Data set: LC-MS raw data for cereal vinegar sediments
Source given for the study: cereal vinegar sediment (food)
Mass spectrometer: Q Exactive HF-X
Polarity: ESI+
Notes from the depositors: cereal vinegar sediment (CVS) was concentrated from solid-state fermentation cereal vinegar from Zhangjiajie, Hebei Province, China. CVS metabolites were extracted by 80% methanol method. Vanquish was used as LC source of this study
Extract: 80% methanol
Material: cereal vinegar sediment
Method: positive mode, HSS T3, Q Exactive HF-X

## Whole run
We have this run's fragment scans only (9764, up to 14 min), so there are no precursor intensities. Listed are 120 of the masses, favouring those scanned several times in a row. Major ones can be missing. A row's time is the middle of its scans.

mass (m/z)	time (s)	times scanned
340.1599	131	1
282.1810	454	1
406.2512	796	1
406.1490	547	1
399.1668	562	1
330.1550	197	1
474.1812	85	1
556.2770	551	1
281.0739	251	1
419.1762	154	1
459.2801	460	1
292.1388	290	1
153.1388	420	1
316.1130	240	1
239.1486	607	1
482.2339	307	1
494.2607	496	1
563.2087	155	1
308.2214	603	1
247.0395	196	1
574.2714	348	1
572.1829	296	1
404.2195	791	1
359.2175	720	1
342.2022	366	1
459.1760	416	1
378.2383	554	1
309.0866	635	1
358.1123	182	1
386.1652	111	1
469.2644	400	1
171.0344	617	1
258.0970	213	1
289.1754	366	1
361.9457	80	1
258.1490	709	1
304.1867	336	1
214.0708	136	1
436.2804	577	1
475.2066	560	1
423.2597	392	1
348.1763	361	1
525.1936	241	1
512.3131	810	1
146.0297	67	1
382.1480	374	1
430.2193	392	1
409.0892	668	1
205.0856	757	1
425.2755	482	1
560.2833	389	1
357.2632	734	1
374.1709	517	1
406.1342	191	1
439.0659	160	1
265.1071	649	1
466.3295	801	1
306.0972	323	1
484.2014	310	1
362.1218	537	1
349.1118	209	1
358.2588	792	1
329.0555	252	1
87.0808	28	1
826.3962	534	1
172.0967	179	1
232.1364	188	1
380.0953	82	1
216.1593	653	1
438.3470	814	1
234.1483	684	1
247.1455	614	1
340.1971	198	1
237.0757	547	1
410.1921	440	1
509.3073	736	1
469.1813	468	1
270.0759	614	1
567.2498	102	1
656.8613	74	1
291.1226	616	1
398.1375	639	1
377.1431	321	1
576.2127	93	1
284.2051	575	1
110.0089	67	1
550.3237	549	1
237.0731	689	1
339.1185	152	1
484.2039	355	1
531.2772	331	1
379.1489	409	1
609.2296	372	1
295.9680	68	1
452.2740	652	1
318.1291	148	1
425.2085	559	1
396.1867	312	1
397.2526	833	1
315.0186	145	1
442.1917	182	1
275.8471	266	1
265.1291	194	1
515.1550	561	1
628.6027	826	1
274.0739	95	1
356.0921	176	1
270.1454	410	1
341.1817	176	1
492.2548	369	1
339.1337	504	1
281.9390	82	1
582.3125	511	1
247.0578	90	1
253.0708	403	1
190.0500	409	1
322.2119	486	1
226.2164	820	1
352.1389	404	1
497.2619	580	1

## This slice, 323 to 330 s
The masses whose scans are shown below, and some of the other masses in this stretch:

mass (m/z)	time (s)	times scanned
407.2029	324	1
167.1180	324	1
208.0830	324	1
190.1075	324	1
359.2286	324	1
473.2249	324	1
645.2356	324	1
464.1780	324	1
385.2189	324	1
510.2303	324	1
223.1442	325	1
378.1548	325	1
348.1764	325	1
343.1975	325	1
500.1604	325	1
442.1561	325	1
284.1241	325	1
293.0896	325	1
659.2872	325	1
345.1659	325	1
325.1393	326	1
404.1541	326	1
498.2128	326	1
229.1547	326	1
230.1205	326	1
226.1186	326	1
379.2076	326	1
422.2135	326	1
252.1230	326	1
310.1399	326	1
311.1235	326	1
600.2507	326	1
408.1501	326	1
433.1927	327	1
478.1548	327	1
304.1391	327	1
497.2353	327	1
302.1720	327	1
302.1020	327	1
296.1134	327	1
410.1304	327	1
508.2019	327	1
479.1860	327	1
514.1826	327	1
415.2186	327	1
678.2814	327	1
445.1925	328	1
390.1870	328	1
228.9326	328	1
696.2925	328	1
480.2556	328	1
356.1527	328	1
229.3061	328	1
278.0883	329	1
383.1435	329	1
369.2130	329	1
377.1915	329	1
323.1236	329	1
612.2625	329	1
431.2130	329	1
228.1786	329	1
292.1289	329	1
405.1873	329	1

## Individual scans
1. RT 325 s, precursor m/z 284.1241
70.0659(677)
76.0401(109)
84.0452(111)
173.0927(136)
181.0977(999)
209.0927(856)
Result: C12H18N3O5+; most likely C12H17N3O5 as [M+H]+. No structure assigned.
Possible structures for C12H17N3O5 [M+H]+ (probability):
16% O=C(O)CNC(=O)C1CCCN1C(=O)C1CCC(=O)N1 (in silico)
6% O=C1CCC(C(=O)NCC(=O)N2CCCC2C(=O)O)N1
78% other
Assigned peaks:
70.0659 C4H8N+
76.0401 C2H6NO2+
84.0452 C4H6NO+
173.0927 C7H13N2O3+ loss of C5H5NO2
181.0977 C9H13N2O2+ loss of C3H5NO3
209.0927 C10H13N2O3+ loss of C2H5NO2

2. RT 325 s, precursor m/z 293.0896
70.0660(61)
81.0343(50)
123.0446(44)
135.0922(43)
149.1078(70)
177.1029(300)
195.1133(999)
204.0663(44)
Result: Candidate ion formulas, none certain: C10H18N2O6P+ 0.66; C11H18ClN2O5+ 0.17. Top candidate: [M+H]+ of C10H17N2O6P. Under C10H18N2O6P+: assigned product ions: 195.1133 C10H15N2O2+, 149.1078 C9H13N2+, 135.0922 C8H11N2+, 123.0446 C7H7O2+, 81.0343 C5H5O+, 70.0660 C4H8N+. Losses from the precursor: H3PO4 to 195.1133.

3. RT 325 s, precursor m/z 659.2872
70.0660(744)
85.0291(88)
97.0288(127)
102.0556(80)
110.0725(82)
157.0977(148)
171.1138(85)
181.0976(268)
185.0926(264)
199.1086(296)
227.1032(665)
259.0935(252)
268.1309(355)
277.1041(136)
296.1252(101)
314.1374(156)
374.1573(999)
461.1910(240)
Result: Best ion formula, uncertain: C27H43N6O13+.
Assigned peaks:
70.0660 C4H8N+
85.0291 C4H5O2+
97.0288 C5H5O2+
102.0556 C4H8NO2+
110.0725 C5H8N3+
157.0977 C7H13N2O2+
171.1138 C8H15N2O2+
181.0976 C9H13N2O2+
185.0926 C8H13N2O3+
199.1086 C9H15N2O3+
227.1032 C10H15N2O4+
259.0935 C10H15N2O6+
268.1309 C12H18N3O4+
277.1041 C10H17N2O7+
296.1252 C13H18N3O5+
314.1374 C15H22O7+•
374.1573 C15H24N3O8+
461.1910 C18H29N4O10+ loss of C9H14N2O3

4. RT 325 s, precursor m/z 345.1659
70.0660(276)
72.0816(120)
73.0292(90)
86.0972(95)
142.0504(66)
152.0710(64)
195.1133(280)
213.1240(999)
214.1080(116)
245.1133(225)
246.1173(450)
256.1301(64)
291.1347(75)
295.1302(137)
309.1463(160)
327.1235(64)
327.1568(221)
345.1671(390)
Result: Best ion formula, uncertain: C15H25N2O7+. Another ion of the same compound would help confirm this.
Assigned peaks:
70.0660 C4H8N+
72.0816 C4H10N+
73.0292 C3H5O2+
86.0972 C5H12N+
142.0504 C6H8NO3+
152.0710 C8H10NO2+ loss of C7H15NO5
195.1133 C10H15N2O2+ loss of C5H10O5
213.1240 C10H17N2O3+ loss of C5H8O4
214.1080 C10H16NO4+ loss of C5H9NO3
291.1347 C15H19N2O4+ loss of 3 H2O
295.1302 C14H19N2O5+
309.1463 C15H21N2O5+ loss of 2 H2O
327.1568 C15H23N2O6+ loss of H2O
345.1671 C15H25N2O7+ precursor

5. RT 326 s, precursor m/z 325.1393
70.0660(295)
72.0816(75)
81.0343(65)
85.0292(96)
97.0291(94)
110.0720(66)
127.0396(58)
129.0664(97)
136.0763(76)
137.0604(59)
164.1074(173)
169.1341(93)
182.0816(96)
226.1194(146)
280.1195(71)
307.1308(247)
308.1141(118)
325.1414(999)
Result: The ion is C15H21N2O6+.
Assigned peaks:
70.0660 C4H8N+
72.0816 C4H10N+
81.0343 C5H5O+
85.0292 C4H5O2+
97.0291 C5H5O2+
127.0396 C6H7O3+ loss of C9H14N2O3
129.0664 C5H9N2O2+ loss of C10H12O4
136.0763 C8H10NO+ loss of C7H11NO5
137.0604 C8H9O2+ loss of C7H12N2O4
164.1074 C10H14NO+ loss of C5H7NO5
169.1341 C9H17N2O+ loss of C6H4O5
182.0816 C9H12NO3+ loss of C6H9NO3
280.1195 C14H18NO5+ loss of CH3NO
307.1308 C15H19N2O5+ loss of H2O
308.1141 C15H18NO6+ loss of NH3
325.1414 C15H21N2O6+ precursor

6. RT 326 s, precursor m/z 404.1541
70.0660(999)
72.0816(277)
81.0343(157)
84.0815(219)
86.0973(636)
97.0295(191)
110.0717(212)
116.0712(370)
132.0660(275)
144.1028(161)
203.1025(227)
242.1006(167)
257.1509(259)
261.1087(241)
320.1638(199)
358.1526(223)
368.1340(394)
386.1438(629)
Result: Losses from the precursor: 2 H2O to 368.1340. By mass alone: 144.1028 C7H14NO2+, 132.0660 C5H10NO3+, 116.0712 C5H10NO2+, 110.0717 C5H8N3+, 86.0973 C5H12N+, 84.0815 C5H10N+, 81.0343 C5H5O+, 72.0816 C4H10N+, 70.0660 C4H8N+. Commonly read as 110.0717 (histidine immonium), 86.0973 (leucine or isoleucine immonium), 84.0815 (lysine or pipecolate immonium), though other structures fit.

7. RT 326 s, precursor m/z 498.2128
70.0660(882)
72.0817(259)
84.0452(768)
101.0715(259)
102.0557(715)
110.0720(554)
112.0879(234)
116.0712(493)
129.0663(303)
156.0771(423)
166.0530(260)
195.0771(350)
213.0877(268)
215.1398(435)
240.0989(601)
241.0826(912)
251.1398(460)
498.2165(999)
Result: Candidate ion formulas, none certain: C28H28N5O4+ 0.09. By mass alone: 156.0771 C6H10N3O2+, 129.0663 C5H9N2O2+, 116.0712 C5H10NO2+, 112.0879 C5H10N3+, 110.0720 C5H8N3+, 102.0557 C4H8NO2+, 101.0715 C4H9N2O+, 84.0452 C4H6NO+, 72.0817 C4H10N+, 70.0660 C4H8N+. Commonly read as 110.0720 (histidine immonium), 84.0452 (glutamate or glutamine fragment), 70.0660 (proline immonium), though other structures fit.

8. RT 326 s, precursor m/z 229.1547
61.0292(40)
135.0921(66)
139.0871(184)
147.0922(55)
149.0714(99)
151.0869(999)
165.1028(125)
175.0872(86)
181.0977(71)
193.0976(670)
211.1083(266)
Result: C11H21N2O3+; most likely C11H20N2O3 as [M+H]+. No structure assigned. A better scan would help confirm this.
Assigned peaks:
61.0292 C2H5O2+ loss of C9H16N2O
135.0921 C8H11N2+
139.0871 C7H11N2O+ loss of C4H10O2
147.0922 C9H11N2+
149.0714 C8H9N2O+
151.0869 C8H11N2O+
165.1028 C9H13N2O+
181.0977 C9H13N2O2+

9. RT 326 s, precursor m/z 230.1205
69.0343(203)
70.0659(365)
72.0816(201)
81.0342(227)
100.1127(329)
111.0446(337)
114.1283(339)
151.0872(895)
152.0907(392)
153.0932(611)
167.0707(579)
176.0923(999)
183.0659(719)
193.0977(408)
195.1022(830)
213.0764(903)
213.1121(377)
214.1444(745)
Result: By mass alone: 114.1283 C7H16N+, 111.0446 C6H7O2+, 100.1127 C6H14N+, 81.0342 C5H5O+, 72.0816 C4H10N+, 70.0659 C4H8N+, 69.0343 C4H5O+. Commonly read as 70.0659 (proline immonium), though other structures fit.

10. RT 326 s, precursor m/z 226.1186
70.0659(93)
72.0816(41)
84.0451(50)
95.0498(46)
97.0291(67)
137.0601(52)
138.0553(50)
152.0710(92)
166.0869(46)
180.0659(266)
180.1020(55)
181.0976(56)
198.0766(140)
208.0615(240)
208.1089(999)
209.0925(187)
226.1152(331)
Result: The ion is C10H16N3O3+.
Assigned peaks:
70.0659 C4H8N+ loss of C6H8N2O3
72.0816 C4H10N+ loss of C6H6N2O3
84.0451 C4H6NO+ loss of C6H10N2O2
95.0498 C6H7O+ loss of C4H9N3O2
97.0291 C5H5O2+ loss of C5H11N3O
137.0601 C8H9O2+ loss of C2H7N3O
138.0553 C7H8NO2+ loss of C3H8N2O
152.0710 C8H10NO2+ loss of C2H6N2O
166.0869 C9H12NO2+ loss of CH4N2O
180.0659 C9H10NO3+ loss of CH6N2
181.0976 C9H13N2O2+ loss of CH3NO
208.1089 C10H14N3O2+ loss of H2O
209.0925 C10H13N2O3+ loss of NH3

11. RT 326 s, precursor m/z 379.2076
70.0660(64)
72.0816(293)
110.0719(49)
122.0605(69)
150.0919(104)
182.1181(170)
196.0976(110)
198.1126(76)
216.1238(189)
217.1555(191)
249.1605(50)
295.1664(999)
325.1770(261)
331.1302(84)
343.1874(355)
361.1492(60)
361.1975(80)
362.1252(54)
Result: C16H31N2O8+; most likely C16H30N2O8 as [M+H]+. No structure assigned.
Assigned peaks:
70.0660 C4H8N+
72.0816 C4H10N+
122.0605 C7H8NO+
150.0919 C9H12NO+
182.1181 C10H16NO2+ loss of C6H15NO6
196.0976 C10H14NO3+
198.1126 C10H16NO3+ loss of C6H15NO5
216.1238 C10H18NO4+ loss of C6H13NO4
217.1555 C10H21N2O3+ loss of C6H10O5
249.1605 C14H21N2O2+
295.1664 C15H23N2O4+
325.1770 C16H25N2O5+ loss of 3 H2O
343.1874 C16H27N2O6+ loss of 2 H2O
361.1975 C16H29N2O7+ loss of H2O

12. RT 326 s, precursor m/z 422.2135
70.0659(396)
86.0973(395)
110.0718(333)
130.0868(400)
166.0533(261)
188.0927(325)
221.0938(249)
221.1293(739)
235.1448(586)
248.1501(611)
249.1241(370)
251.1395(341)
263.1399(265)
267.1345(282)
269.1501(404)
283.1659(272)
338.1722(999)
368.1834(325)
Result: Losses from the precursor: 3 H2O to 368.1834. By mass alone: 130.0868 C6H12NO2+, 110.0718 C5H8N3+, 86.0973 C5H12N+, 70.0659 C4H8N+. Commonly read as 110.0718 (histidine immonium), 86.0973 (leucine or isoleucine immonium), 70.0659 (proline immonium), though other structures fit.

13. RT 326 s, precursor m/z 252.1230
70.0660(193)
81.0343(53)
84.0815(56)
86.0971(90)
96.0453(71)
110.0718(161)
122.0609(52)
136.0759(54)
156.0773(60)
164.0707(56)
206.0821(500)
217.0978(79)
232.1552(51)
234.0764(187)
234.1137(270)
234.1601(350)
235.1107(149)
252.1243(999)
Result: The ion is C13H18NO4+.
Assigned peaks:
70.0660 C4H8N+ loss of C9H10O4
81.0343 C5H5O+ loss of C8H13NO3
84.0815 C5H10N+ loss of C8H8O4
86.0971 C5H12N+ loss of C8H6O4
96.0453 C5H6NO+ loss of C8H12O3
122.0609 C7H8NO+ loss of C6H10O3
136.0759 C8H10NO+ loss of C5H8O3
164.0707 C9H10NO2+ loss of C4H8O2
206.0821 C11H12NO3+ loss of C2H6O
234.1137 C13H16NO3+ loss of H2O
252.1243 C13H18NO4+ precursor

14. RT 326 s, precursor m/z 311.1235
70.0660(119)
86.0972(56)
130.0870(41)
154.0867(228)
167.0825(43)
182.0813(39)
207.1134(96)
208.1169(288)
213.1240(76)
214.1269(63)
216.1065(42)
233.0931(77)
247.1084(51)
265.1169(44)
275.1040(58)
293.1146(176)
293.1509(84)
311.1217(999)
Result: Losses from the precursor: H2O to 293.1146, 2 H2O to 275.1040, CH2O2 + H2O to 247.1084, C5H7NO3 to 182.0813. By mass alone: 167.0825 C8H11N2O2+, 154.0867 C8H12NO2+, 130.0870 C6H12NO2+, 86.0972 C5H12N+, 70.0660 C4H8N+. Commonly read as 86.0972 (leucine or isoleucine immonium), 70.0660 (proline immonium), though other structures fit.

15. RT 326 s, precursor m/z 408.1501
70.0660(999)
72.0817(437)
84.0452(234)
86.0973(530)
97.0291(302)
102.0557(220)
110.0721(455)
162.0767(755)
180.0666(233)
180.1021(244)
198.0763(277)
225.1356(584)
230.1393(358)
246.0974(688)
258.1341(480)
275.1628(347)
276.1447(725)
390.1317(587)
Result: Losses from the precursor: C12H20O10 to 84.0452. By mass alone: 162.0767 C6H12NO4+, 110.0721 C5H8N3+, 102.0557 C4H8NO2+, 97.0291 C5H5O2+, 86.0973 C5H12N+, 84.0452 C4H6NO+, 70.0660 C4H8N+. Commonly read as 110.0721 (histidine immonium), 86.0973 (leucine or isoleucine immonium), 84.0452 (glutamate or glutamine fragment), though other structures fit.

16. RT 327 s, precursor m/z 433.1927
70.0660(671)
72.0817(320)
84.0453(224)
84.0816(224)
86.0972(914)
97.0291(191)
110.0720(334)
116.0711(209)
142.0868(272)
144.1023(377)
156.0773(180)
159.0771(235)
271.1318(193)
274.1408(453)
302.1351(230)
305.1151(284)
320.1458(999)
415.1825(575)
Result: Candidate ion formulas, none certain: C17H29N4O9+ 0.68. Top candidate: [M+H]+ of C17H28N4O9. Under C17H29N4O9+: assigned product ions: 320.1458 C12H22N3O7+, 305.1151 C15H17N2O5+, 302.1351 C12H20N3O6+, 274.1408 C11H20N3O5+, 159.0771 C6H11N2O3+, 156.0773 C6H10N3O2+, 144.1023 C7H14NO2+, 142.0868 C7H12NO2+, 116.0711 C5H10NO2+, 110.0720 C5H8N3+, 97.0291 C5H5O2+, 86.0972 C5H12N+, 84.0816 C5H10N+, 84.0453 C4H6NO+, 72.0817 C4H10N+, 70.0660 C4H8N+.

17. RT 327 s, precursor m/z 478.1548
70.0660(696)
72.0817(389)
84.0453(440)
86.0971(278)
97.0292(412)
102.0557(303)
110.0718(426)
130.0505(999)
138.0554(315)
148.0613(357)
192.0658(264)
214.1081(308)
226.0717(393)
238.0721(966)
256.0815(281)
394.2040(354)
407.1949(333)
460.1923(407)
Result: Best ion formula, uncertain: C19H28NO13+.
Assigned peaks:
70.0660 C4H8N+
72.0817 C4H10N+
84.0453 C4H6NO+
86.0971 C5H12N+
97.0292 C5H5O2+
102.0557 C4H8NO2+
130.0505 C5H8NO3+
138.0554 C7H8NO2+
148.0613 C5H10NO4+
192.0658 C10H10NO3+
214.1081 C10H16NO4+
226.0717 C10H12NO5+
238.0721 C11H12NO5+

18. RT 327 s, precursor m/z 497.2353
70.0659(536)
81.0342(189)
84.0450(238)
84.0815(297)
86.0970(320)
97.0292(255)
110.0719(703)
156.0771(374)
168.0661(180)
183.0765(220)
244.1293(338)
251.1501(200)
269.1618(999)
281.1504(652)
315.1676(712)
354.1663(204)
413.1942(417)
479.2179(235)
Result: By mass alone: 168.0661 C8H10NO3+, 156.0771 C6H10N3O2+, 110.0719 C5H8N3+, 97.0292 C5H5O2+, 86.0970 C5H12N+, 84.0815 C5H10N+, 84.0450 C4H6NO+, 81.0342 C5H5O+, 70.0659 C4H8N+. Commonly read as 110.0719 (histidine immonium), 86.0970 (leucine or isoleucine immonium), 84.0815 (lysine or pipecolate immonium), though other structures fit.

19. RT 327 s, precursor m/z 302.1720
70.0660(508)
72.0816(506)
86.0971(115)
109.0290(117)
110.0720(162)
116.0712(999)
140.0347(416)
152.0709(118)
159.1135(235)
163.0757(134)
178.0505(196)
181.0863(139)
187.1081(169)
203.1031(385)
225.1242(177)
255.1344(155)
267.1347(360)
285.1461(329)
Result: Best ion formula, uncertain: C16H25NNaO3+.
Possible structures for C16H25NO3 [M+Na]+ (probability):
24% Moxisylyte, CC(=O)Oc1cc(C(C)C)c(OCCN(C)C)cc1C
76% other
Assigned peaks:
70.0660 C4H8N+
72.0816 C4H10N+
86.0971 C5H12N+
109.0290 C6H5O2+ loss of C10H20NNaO
116.0712 C5H10NO2+ loss of C11H15NaO
140.0347 C6H6NO3+ loss of C10H19Na
152.0709 C8H10NO2+ loss of C8H15NaO
163.0757 C10H11O2+ loss of C6H14NNaO
181.0863 C10H13O3+ loss of C6H12NNa

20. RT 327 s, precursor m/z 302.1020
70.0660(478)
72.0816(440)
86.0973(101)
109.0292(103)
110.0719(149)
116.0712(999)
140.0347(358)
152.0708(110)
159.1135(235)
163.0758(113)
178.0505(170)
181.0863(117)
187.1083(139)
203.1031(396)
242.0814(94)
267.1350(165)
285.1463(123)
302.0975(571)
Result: By mass alone: 159.1135 C7H15N2O2+, 140.0347 C6H6NO3+, 116.0712 C5H10NO2+, 110.0719 C5H8N3+, 109.0292 C6H5O2+, 86.0973 C5H12N+, 72.0816 C4H10N+, 70.0660 C4H8N+. Commonly read as 70.0660 (proline immonium), though other structures fit.

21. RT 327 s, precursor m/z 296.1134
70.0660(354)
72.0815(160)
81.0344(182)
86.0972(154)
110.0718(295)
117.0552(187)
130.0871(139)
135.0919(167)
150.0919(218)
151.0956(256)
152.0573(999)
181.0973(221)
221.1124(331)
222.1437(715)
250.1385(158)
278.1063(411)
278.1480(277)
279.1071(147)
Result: Best ion formula, uncertain: C14H18NO6+. A better scan would help confirm this.

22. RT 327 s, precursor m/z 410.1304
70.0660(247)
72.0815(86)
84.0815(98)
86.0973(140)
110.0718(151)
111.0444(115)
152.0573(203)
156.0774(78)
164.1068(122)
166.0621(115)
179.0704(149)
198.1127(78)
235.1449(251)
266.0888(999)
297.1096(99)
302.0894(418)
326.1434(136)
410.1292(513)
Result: Candidate ion formulas, none certain: C16H20N5O8+ 0.42. By mass alone: 156.0774 C6H10N3O2+, 111.0444 C6H7O2+, 110.0718 C5H8N3+, 86.0973 C5H12N+, 84.0815 C5H10N+, 72.0815 C4H10N+, 70.0660 C4H8N+. Commonly read as 110.0718 (histidine immonium), 70.0660 (proline immonium), though other structures fit.

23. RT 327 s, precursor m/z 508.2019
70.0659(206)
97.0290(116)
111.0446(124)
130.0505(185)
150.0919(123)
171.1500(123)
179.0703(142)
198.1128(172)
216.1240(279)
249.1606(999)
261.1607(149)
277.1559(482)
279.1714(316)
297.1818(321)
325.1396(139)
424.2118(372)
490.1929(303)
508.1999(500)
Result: Losses from the precursor: H2O to 490.1929. By mass alone: 171.1500 C9H19N2O+, 150.0919 C9H12NO+, 130.0505 C5H8NO3+, 111.0446 C6H7O2+, 97.0290 C5H5O2+, 70.0659 C4H8N+. Commonly read as 70.0659 (proline immonium), though other structures fit.

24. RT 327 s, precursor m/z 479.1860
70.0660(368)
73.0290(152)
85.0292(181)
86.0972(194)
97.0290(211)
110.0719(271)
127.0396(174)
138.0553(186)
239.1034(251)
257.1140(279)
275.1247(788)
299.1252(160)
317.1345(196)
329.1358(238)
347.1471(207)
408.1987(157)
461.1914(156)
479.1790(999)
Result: Losses from the precursor: C6H10O5 to 317.1345, C6H12O6 to 299.1252. By mass alone: 138.0553 C7H8NO2+, 127.0396 C6H7O3+, 110.0719 C5H8N3+, 97.0290 C5H5O2+, 86.0972 C5H12N+, 85.0292 C4H5O2+, 73.0290 C3H5O2+, 70.0660 C4H8N+. Commonly read as 110.0719 (histidine immonium), 86.0972 (leucine or isoleucine immonium), 70.0660 (proline immonium), though other structures fit.

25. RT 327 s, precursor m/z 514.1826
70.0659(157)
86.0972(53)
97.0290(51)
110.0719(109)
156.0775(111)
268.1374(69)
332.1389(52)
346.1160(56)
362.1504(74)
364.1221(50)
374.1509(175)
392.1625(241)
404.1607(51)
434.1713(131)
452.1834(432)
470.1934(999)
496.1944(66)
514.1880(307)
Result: By mass alone: 156.0775 C6H10N3O2+, 110.0719 C5H8N3+, 97.0290 C5H5O2+, 86.0972 C5H12N+, 70.0659 C4H8N+. Commonly read as 70.0659 (proline immonium), though other structures fit.

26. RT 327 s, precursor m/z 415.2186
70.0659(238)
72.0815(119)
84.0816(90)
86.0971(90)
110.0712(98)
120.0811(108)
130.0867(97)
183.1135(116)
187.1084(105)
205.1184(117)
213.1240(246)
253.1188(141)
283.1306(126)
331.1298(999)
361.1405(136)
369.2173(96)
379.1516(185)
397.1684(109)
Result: By mass alone: 130.0867 C6H12NO2+, 120.0811 C8H10N+, 110.0712 C5H8N3+, 86.0971 C5H12N+, 84.0816 C5H10N+, 72.0815 C4H10N+, 70.0659 C4H8N+. Commonly read as 70.0659 (proline immonium), though other structures fit.

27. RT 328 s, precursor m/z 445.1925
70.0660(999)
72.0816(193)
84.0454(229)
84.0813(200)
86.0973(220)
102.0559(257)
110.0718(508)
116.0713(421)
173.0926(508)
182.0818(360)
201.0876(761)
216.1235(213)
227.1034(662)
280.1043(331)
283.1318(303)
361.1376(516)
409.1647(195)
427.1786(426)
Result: Candidate ion formulas, none certain: C18H29N4O9+ 0.60. Top candidate: [M+H]+ of C18H28N4O9. Under C18H29N4O9+: assigned ions: 361.1376 C13H21N4O8+, 280.1043 C10H18NO8+, 227.1034 C10H15N2O4+, 216.1235 C10H18NO4+, 201.0876 C8H13N2O4+, 182.0818 C9H12NO3+, 173.0926 C7H13N2O3+, 116.0713 C5H10NO2+, 110.0718 C5H8N3+, 102.0559 C4H8NO2+, 86.0973 C5H12N+, 84.0813 C5H10N+, 84.0454 C4H6NO+, 72.0816 C4H10N+, 70.0660 C4H8N+.

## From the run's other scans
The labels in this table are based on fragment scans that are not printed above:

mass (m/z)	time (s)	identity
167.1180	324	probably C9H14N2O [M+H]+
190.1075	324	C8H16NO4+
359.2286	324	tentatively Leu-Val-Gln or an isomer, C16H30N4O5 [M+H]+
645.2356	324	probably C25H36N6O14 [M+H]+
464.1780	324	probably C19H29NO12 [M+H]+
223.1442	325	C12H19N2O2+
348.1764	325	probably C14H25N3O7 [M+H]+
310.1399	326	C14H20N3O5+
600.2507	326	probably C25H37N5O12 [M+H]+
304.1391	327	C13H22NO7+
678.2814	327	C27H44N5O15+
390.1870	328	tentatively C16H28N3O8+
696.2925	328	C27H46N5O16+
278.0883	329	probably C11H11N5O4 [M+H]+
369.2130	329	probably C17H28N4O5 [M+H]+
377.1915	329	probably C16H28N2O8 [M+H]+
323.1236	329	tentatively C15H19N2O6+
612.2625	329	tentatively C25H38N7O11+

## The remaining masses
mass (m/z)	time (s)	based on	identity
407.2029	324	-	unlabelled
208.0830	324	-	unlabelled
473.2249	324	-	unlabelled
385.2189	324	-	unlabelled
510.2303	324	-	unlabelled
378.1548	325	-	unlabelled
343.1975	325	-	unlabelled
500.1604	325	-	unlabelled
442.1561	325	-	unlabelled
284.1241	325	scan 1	probably C12H17N3O5 [M+H]+
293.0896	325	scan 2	unlabelled
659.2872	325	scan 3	tentatively C27H43N6O13+
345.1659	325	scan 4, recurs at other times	tentatively C15H25N2O7+ (perhaps background, or a peak's tail)
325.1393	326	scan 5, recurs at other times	C15H21N2O6+ (perhaps background, or a peak's tail)
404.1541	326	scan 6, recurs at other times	unlabelled (perhaps background, or a peak's tail)
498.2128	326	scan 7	unlabelled
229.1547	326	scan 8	probably C11H20N2O3 [M+H]+
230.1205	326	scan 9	unlabelled
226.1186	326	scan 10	C10H16N3O3+
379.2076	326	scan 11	probably C16H30N2O8 [M+H]+
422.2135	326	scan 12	unlabelled
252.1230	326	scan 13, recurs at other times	C13H18NO4+ (perhaps background, or a peak's tail)
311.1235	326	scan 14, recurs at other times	unlabelled (perhaps background, or a peak's tail)
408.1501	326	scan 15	unlabelled
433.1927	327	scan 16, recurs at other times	unlabelled (perhaps background, or a peak's tail)
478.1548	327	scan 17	tentatively C19H28NO13+
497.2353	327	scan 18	unlabelled
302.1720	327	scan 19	tentatively C16H25NNaO3+
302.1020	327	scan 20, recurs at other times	unlabelled (perhaps background, or a peak's tail)
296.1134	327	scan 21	tentatively C14H18NO6+
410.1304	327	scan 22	unlabelled
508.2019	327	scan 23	unlabelled
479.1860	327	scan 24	unlabelled
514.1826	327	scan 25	unlabelled
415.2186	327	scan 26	unlabelled
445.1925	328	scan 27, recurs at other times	unlabelled (perhaps background, or a peak's tail)
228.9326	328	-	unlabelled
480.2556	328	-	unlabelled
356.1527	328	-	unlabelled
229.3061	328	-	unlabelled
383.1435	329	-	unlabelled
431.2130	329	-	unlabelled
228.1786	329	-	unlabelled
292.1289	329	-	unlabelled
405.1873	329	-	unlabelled